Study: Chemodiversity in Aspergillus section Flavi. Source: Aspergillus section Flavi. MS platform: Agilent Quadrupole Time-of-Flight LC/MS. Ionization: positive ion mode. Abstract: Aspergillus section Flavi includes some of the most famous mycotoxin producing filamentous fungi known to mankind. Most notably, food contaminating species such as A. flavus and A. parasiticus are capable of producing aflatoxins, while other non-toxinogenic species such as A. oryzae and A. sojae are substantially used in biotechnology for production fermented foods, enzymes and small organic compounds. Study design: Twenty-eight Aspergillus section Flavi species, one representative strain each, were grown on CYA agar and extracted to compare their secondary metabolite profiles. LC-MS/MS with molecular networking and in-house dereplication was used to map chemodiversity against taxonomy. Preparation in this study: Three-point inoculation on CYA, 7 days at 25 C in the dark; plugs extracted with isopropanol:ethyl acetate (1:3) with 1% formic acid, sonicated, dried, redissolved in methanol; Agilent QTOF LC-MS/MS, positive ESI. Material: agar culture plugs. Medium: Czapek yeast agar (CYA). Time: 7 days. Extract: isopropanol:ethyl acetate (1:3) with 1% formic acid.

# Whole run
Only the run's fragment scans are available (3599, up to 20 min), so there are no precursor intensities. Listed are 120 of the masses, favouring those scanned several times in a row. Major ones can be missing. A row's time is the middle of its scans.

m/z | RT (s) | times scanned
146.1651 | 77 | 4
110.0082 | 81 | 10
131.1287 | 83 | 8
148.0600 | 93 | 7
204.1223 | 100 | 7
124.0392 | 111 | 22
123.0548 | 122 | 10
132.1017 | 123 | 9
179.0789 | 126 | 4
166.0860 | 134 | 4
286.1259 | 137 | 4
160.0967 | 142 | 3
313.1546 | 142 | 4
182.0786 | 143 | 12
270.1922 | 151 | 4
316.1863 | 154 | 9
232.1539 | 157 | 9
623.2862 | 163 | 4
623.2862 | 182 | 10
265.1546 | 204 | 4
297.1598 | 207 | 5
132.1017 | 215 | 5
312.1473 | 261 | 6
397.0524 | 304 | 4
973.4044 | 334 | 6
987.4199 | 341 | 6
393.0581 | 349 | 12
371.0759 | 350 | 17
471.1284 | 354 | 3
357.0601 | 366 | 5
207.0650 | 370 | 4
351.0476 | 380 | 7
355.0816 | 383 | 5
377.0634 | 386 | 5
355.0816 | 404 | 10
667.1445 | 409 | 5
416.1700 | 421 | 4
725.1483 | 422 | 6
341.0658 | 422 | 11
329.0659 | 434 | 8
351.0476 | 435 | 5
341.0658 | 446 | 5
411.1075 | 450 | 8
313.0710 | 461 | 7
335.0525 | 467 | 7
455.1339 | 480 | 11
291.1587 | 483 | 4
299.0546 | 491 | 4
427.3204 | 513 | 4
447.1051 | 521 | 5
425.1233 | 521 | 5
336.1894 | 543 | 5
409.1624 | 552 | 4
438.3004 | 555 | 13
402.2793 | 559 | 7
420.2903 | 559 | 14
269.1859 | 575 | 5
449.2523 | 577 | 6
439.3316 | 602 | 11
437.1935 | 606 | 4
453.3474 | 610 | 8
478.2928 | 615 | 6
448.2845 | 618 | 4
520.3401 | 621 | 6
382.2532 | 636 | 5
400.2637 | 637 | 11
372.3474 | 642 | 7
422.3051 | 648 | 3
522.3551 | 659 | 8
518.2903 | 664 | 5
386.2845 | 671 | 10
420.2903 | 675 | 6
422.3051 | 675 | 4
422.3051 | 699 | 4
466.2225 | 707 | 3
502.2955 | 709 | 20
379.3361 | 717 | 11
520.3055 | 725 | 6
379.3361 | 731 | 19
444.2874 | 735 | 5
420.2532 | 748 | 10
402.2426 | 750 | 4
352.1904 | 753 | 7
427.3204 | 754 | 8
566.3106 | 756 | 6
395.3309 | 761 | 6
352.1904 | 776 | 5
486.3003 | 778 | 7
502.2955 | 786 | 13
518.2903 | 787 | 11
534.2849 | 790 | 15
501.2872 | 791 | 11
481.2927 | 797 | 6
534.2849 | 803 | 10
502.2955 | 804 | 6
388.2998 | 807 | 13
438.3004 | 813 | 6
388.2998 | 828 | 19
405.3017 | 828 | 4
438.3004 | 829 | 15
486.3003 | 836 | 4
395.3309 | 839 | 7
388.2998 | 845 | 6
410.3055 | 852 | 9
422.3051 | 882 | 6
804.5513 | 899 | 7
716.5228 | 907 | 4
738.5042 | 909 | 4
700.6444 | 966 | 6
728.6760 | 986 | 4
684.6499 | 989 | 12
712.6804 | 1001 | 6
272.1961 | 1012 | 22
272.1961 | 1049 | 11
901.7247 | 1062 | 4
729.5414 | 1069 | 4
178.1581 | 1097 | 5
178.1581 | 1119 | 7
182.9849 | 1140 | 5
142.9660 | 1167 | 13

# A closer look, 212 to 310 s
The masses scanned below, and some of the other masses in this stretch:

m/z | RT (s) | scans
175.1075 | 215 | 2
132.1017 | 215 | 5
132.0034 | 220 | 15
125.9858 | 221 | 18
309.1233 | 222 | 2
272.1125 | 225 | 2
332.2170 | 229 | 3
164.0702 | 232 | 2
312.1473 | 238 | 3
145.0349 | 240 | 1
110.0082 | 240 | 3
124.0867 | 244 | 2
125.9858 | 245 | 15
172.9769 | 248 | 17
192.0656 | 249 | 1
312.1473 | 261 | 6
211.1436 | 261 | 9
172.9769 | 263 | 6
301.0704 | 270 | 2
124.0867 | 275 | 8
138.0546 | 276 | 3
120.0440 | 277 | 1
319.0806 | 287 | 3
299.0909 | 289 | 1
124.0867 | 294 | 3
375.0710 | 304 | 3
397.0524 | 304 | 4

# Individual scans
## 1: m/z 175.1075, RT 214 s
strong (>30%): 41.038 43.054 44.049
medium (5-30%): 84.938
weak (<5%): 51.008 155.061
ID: C7H15N2O3+; most likely C7H14N2O3 as [M+H]+. No structure assigned. Confidence 0.99. Class: Carboxylic acids and derivatives.
Annotated peaks:
44.049: C2H6N+
43.054: C3H7+
41.038: C3H5+
Structure candidates for C7H14N2O3 [M+H]+, most likely first:
12% CC(C)CC(NC(N)=O)C(=O)O
6% carbamoyl (2S)-2-amino-4-methylpentanoate, CC(C)CC(N)C(=O)OC(N)=O
82% none of these

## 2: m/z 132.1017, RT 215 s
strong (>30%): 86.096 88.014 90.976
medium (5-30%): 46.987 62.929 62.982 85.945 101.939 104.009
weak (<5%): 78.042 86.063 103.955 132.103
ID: C6H14NO2+; most likely C6H13NO2 as [M+H]+. No structure assigned. Much of the strong signal is not assigned to this ion.

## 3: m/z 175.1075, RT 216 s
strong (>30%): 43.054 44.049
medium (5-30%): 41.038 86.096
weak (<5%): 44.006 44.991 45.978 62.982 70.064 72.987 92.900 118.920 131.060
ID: C7H15N2O3+; most likely C7H14N2O3 as [M+H]+. No structure assigned. Confidence 0.98. Class: Carboxylic acids and derivatives.
Annotated peaks:
86.096: C5H12N+
70.064: C4H8N+
44.049: C2H6N+
43.054: C3H7+
41.038: C3H5+
Structure candidates for C7H14N2O3 [M+H]+, most likely first:
12% CC(C)CC(NC(N)=O)C(=O)O
6% carbamoyl (2S)-2-amino-4-methylpentanoate, CC(C)CC(N)C(=O)OC(N)=O
82% none of these

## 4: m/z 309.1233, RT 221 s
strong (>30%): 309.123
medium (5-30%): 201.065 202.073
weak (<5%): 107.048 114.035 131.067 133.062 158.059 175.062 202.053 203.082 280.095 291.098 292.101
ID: Best ion formula, uncertain: C18H17N2O3+. Confidence 0.78.
Annotated peaks:
309.123: precursor
280.095: C17H14NO3+
203.082: C11H11N2O2+
202.073: C11H10N2O2+•
201.065: C11H9N2O2+
175.062: C10H9NO2+•
158.059: C10H8NO+

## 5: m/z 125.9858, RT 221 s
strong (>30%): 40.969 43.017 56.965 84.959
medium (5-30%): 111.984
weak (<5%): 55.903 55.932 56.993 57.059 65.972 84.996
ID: Likely inorganic or metal-containing ion. Confidence 0.80.

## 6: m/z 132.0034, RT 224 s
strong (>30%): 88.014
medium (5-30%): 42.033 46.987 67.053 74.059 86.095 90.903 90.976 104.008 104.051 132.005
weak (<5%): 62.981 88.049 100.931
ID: Reads as salt cluster ion (C3H4NO2Na2+). A better scan would help confirm this. Confidence 0.95.

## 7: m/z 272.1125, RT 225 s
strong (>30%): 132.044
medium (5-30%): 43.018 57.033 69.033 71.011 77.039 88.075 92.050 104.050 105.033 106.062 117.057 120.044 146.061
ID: Tentatively O=C(O)c1ccccc1NCC(O)C(O)C(O)CO (C12H17NO6, [M+H]+). Confidence 0.70. Class: Benzene and substituted derivatives.
Annotated peaks:
132.044: C8H6NO+
120.044: C7H6NO+
105.033: C7H5O+
104.050: C7H6N+
92.050: C6H6N+
88.075: C4H10NO+
77.039: C6H5+
69.033: C4H5O+
57.033: C3H5O+
43.018: C2H3O+
Structure candidates for C12H17NO6 [M+H]+, most likely first:
70% O=C(O)c1ccccc1NCC(O)C(O)C(O)CO
30% none of these

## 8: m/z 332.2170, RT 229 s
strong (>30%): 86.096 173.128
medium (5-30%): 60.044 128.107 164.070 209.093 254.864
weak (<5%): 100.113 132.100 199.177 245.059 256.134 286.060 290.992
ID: C15H30N3O5+; most likely C15H29N3O5 as [M+H]+. No structure assigned. Confidence 0.95. Class: Carboxylic acids and derivatives.
Annotated peaks:
173.128: C8H17N2O2+
164.070: C9H10NO2+
128.107: C7H14NO+
86.096: C5H12N+
60.044: C2H6NO+
Structure candidates for C15H29N3O5 [M+H]+, most likely first:
16% Ser-Ile-Ile, CCC(C)C(NC(=O)C(NC(=O)C(N)CO)C(C)CC)C(=O)O
10% Ser-Ile-Leu, CCC(C)C(NC(=O)C(N)CO)C(=O)NC(CC(C)C)C(=O)O
4% Ser-Leu-Leu, CC(C)CC(NC(=O)C(CC(C)C)NC(=O)C(N)CO)C(=O)O
4% Ser-Leu-Ile, CCC(C)C(NC(=O)C(CC(C)C)NC(=O)C(N)CO)C(=O)O
66% none of these

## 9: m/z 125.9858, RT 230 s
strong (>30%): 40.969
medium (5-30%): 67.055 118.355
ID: Likely inorganic or metal-containing ion. A better scan would help confirm this. Confidence 0.78.

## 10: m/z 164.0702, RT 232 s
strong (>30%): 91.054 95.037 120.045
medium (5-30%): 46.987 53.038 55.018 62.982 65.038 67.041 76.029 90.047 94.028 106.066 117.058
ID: The ion is C9H10NO2+. Confidence 0.98.
Annotated peaks:
120.045: C7H6NO+
106.066: C7H8N+
95.037: C5H5NO+•
94.028: C5H4NO+
91.054: C7H7+
90.047: C7H6+•
65.038: C5H5+
55.018: C3H3O+
53.038: C4H5+

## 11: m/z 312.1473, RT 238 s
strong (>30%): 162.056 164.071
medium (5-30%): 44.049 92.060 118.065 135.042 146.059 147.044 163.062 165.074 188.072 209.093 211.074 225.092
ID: Low-mass fragments fit 118.065 C8H8N+, 44.049 C2H6N+. No confident formula. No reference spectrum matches.

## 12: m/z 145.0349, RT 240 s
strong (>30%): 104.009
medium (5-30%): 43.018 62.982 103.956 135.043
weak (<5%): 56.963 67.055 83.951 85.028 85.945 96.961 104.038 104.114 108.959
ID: Likely inorganic or metal-containing ion. A better scan would help confirm this. Confidence 0.78.

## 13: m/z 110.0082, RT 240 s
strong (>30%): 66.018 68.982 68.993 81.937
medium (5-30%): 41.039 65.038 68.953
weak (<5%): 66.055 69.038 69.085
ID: Best ion formula, uncertain: CH4NO5+. Much of the strong signal is not assigned to this ion.

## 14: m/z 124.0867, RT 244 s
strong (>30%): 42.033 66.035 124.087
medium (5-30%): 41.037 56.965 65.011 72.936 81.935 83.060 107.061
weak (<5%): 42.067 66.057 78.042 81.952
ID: C6H10N3+; most likely C6H9N3 as [M+H]+. No structure assigned. A better scan would help confirm this. Confidence 0.93.
Annotated peaks:
124.087: precursor
107.061: C6H7N2+
83.060: C4H7N2+
42.033: C2H4N+
Structure candidates for C6H9N3 [M+H]+, most likely first:
14% 2,4,6-trimethyl-1,3,5-triazine, Cc1nc(C)nc(C)n1
8% Cyanomethine, Cc1cc(N)nc(C)n1
3% 2,5-dimethylpyrimidin-4-amine, Cc1ncc(C)c(N)n1
75% none of these

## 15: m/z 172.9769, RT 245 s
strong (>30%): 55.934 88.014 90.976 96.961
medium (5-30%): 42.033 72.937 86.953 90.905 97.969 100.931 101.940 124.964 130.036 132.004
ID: Likely inorganic or metal-containing ion. Confidence 0.80.

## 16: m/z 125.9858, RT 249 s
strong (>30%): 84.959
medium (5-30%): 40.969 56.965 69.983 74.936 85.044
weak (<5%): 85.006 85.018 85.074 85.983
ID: Likely inorganic or metal-containing ion. Confidence 0.80.

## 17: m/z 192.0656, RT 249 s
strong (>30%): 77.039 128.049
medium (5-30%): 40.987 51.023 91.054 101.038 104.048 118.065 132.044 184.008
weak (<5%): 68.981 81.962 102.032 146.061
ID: Tentative: (2-oxo-2,3-dihydro-1H-indol-3-yl)acetic acid (C10H9NO3, [M+H]+), O=C(O)CC1C(=O)Nc2ccccc21, or a close isomer. The isomer 2-oxo-1,2,3,4-tetrahydroquinoline-4-carboxylic acid (O=C1CC(C(=O)O)c2ccccc2N1) fits about as well. Class: Organoheterocyclic compounds / Indoles and derivatives.
Annotated peaks:
132.044: C8H6NO+
128.049: C9H6N+
118.065: C8H8N+
101.038: C8H5+
91.054: C7H7+
77.039: C6H5+
51.023: C4H3+

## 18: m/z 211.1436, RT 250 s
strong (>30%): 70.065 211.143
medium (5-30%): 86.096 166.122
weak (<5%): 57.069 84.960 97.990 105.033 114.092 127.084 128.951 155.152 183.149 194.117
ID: C11H19N2O2+; most likely C11H18N2O2 as [M+H]+. No structure assigned. Confidence 0.77. Class: Carboxylic acids and derivatives.
Annotated peaks:
211.143: precursor
194.117: C11H16NO2+
183.149: C10H19N2O+
166.122: C10H16NO+
114.092: C6H12NO+
105.033: C7H5O+
86.096: C5H12N+
70.065: C4H8N+
57.069: C4H9+
Structure candidates for C11H18N2O2 [M+H]+, most likely first:
29% Cyclo(proline-leucine), CC(C)CC1NC(=O)C2CCCN2C1=O
71% none of these

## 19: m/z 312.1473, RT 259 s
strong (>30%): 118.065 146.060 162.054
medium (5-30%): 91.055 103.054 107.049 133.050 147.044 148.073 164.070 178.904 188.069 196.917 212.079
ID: Low-mass fragments fit 118.065 C8H8N+, 103.054 C8H7+. No confident formula. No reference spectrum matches.

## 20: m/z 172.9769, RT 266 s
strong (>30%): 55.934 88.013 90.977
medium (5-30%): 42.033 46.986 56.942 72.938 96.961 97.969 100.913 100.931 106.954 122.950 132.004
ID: Likely inorganic or metal-containing ion. Confidence 0.80.

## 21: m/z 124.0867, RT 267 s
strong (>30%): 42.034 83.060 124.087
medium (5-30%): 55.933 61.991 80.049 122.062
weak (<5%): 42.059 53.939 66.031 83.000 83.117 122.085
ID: The ion is C6H10N3+. Confidence 1.00.
Annotated peaks:
83.060: C4H7N2+
80.049: C5H6N+
42.034: C2H4N+

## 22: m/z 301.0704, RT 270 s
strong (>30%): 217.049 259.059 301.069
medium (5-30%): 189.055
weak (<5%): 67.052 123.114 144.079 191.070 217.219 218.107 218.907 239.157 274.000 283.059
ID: The ion is C16H13O6+. Confidence 1.00.
Annotated peaks:
301.069: precursor
283.059: C16H11O5+
259.059: C14H11O5+
217.049: C12H9O4+
189.055: C11H9O3+

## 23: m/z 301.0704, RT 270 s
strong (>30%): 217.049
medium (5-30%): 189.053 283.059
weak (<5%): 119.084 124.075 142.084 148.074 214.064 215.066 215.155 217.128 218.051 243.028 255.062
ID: The ion is C16H13O6+. Confidence 1.00.
Annotated peaks:
283.059: C16H11O5+
243.028: C13H7O5+
217.049: C12H9O4+
189.053: C11H9O3+

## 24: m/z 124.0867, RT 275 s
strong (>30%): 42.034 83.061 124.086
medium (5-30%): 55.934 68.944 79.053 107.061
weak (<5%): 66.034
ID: The ion is C6H10N3+. Confidence 1.00.
Annotated peaks:
124.086: precursor
107.061: C6H7N2+
83.061: C4H7N2+
66.034: C4H4N+
42.034: C2H4N+

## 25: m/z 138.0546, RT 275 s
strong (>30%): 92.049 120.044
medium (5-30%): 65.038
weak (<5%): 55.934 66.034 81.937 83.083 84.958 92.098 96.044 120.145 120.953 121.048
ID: The ion is C7H8NO2+. Confidence 1.00. Class: Benzene and substituted derivatives.
Annotated peaks:
120.044: C7H6NO+
92.049: C6H6N+
65.038: C5H5+

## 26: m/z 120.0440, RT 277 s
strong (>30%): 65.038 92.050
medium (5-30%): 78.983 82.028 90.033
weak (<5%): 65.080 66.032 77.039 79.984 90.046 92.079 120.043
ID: Best structure, with high confidence: 2-Aminobenzoic acid, Nc1ccccc1C(=O)O (C7H7NO2, [M+H-H2O]+). Confidence 0.92.
Annotated peaks:
120.043: precursor
92.050: C6H6N+
90.033: C6H4N+
82.028: C4H4NO+
65.038: C5H5+
Structure candidates for C7H7NO2 [M+H-H2O]+, most likely first:
92% 2-Aminobenzoic acid, Nc1ccccc1C(=O)O
8% none of these

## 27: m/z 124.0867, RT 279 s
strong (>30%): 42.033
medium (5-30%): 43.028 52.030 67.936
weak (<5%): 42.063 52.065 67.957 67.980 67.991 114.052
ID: C6H10N3+; most likely C6H9N3 as [M+H]+. No structure assigned. Confidence 0.94.
Annotated peaks:
42.033: C2H4N+
Structure candidates for C6H9N3 [M+H]+, most likely first:
17% 2,4,6-trimethyl-1,3,5-triazine, Cc1nc(C)nc(C)n1
5% 2-amino-4,6-dimethylpyrimidine, Cc1cc(C)nc(N)n1
4% Cyanomethine, Cc1cc(N)nc(C)n1
74% none of these

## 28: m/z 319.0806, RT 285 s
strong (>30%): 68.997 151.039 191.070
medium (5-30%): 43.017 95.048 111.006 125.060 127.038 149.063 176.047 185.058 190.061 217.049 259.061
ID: C16H15O7+; most likely C16H14O7 as [M+H]+. No structure assigned. Confidence 0.91. Class: Benzopyrans.
Annotated peaks:
217.049: C12H9O4+
191.070: C11H11O3+
185.058: C12H9O2+
151.039: C8H7O3+
127.038: C6H7O3+
125.060: C7H9O2+
95.048: C6H7O+
68.997: C3HO2+
43.017: C2H3O+
Structure candidates for C16H14O7 [M+H]+, most likely first:
39% SEK-4b, Cc1cc(O)cc2c1C(=O)CC(O)(Cc1cc(O)cc(=O)o1)O2
5% Cc1cc(O)cc2oc(CC(=O)CC(=O)CC(=O)O)cc(=O)c12
3% CC1(O)CC(=O)c2c(Cc3cc(O)cc(=O)o3)cc(O)cc2O1
53% none of these

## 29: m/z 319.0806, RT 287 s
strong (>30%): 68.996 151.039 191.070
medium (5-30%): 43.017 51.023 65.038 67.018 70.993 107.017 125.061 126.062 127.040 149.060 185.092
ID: The ion is C16H15O7+. Confidence 0.96.
Annotated peaks:
191.070: C11H11O3+
151.039: C8H7O3+
149.060: C9H9O2+
127.040: C6H7O3+
68.996: C3HO2+
67.018: C4H3O+
65.038: C5H5+
51.023: C4H3+
43.017: C2H3O+

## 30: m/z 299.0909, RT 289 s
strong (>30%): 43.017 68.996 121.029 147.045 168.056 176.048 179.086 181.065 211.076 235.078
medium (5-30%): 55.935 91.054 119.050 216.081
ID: The ion is C17H15O5+.

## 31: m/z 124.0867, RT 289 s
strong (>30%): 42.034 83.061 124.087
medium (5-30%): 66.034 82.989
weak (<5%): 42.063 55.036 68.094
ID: The ion is C6H10N3+. Confidence 0.98.
Annotated peaks:
124.087: precursor
83.061: C4H7N2+
66.034: C4H4N+
42.034: C2H4N+

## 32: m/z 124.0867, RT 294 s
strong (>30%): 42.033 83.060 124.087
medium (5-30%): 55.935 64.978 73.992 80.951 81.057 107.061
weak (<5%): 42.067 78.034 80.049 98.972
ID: The ion is C6H10N3+. Confidence 1.00.
Annotated peaks:
124.087: precursor
83.060: C4H7N2+
80.049: C5H6N+
78.034: C5H4N+
42.033: C2H4N+

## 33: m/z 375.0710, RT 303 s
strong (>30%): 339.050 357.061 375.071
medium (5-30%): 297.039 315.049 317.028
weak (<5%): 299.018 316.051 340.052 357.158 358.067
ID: C18H15O9+; most likely C18H14O9 as [M+H]+. No structure assigned. Confidence 0.99.
Annotated peaks:
375.071: precursor
357.061: C18H13O8+
339.050: C18H11O7+
317.028: C15H9O8+
315.049: C16H11O7+
297.039: C16H9O6+

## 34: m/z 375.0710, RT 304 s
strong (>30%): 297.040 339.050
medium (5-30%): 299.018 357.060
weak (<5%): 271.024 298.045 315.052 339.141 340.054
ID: C18H15O9+; most likely C18H14O9 as [M+H]+. No structure assigned. Confidence 0.99.
Annotated peaks:
357.060: C18H13O8+
339.050: C18H11O7+
297.040: C16H9O6+

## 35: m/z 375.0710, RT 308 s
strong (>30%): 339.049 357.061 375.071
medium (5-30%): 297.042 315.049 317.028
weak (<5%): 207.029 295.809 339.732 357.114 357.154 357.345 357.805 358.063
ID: C18H15O9+; most likely C18H14O9 as [M+H]+. No structure assigned. Confidence 0.99.
Annotated peaks:
375.071: precursor
357.061: C18H13O8+
339.049: C18H11O7+
317.028: C15H9O8+
315.049: C16H11O7+

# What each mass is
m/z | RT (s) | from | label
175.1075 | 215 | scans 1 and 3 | probably C7H14N2O3 [M+H]+
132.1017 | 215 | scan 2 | probably C6H13NO2 [M+H]+ (the spectrum may be mixed)
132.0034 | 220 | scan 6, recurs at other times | probably a salt cluster ion (perhaps background, or a peak's tail)
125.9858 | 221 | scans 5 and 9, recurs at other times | probably an inorganic or metal-containing ion (perhaps background, or a peak's tail)
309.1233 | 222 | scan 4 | tentatively C18H17N2O3+
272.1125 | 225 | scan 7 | tentatively O=C(O)c1ccccc1NCC(O)C(O)C(O)CO, C12H17NO6 [M+H]+
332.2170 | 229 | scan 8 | probably C15H29N3O5 [M+H]+
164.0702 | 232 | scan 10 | C9H10NO2+
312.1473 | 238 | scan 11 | no label
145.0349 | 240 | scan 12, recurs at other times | probably an inorganic or metal-containing ion (perhaps background, or a peak's tail)
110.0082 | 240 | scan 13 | tentatively CH4NO5+ (the spectrum may be mixed)
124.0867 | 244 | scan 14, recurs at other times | probably C6H9N3 [M+H]+ (perhaps background, or a peak's tail)
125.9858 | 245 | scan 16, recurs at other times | probably an inorganic or metal-containing ion (perhaps background, or a peak's tail)
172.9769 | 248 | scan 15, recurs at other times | probably an inorganic or metal-containing ion (perhaps background, or a peak's tail)
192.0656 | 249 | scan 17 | tentatively (2-oxo-2,3-dihydro-1H-indol-3-yl)acetic acid or an isomer, C10H9NO3 [M+H]+
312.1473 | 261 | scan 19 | no label
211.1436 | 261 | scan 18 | probably C11H18N2O2 [M+H]+
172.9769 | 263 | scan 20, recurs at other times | probably an inorganic or metal-containing ion (perhaps background, or a peak's tail)
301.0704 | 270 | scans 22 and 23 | C16H13O6+
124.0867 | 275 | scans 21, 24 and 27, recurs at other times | probably C6H9N3 [M+H]+ (perhaps background, or a peak's tail)
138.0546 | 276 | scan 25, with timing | probably [M+H]+ of the molecule that gives 120.0440 (2-Aminobenzoic acid)
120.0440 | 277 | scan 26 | 2-Aminobenzoic acid, C7H7NO2 [M+H-H2O]+
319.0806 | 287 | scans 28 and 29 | probably C16H14O7 [M+H]+
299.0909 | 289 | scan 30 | probably C17H15O5+
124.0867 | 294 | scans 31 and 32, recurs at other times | C6H10N3+ (perhaps background, or a peak's tail)
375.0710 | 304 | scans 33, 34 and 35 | probably C18H14O9 [M+H]+
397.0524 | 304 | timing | probably [M+Na]+ of the molecule that gives 375.0710 (C18H14O9)

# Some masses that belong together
- At 277 s, 2 masses probably come from one molecule, 2-Aminobenzoic acid (C7H7NO2): 120.0440 [M+H-H2O]+ and 138.0546 [M+H]+.
- At 304 s, 2 masses probably come from one molecule, C18H14O9: 375.0710 [M+H]+ and 397.0524 [M+Na]+.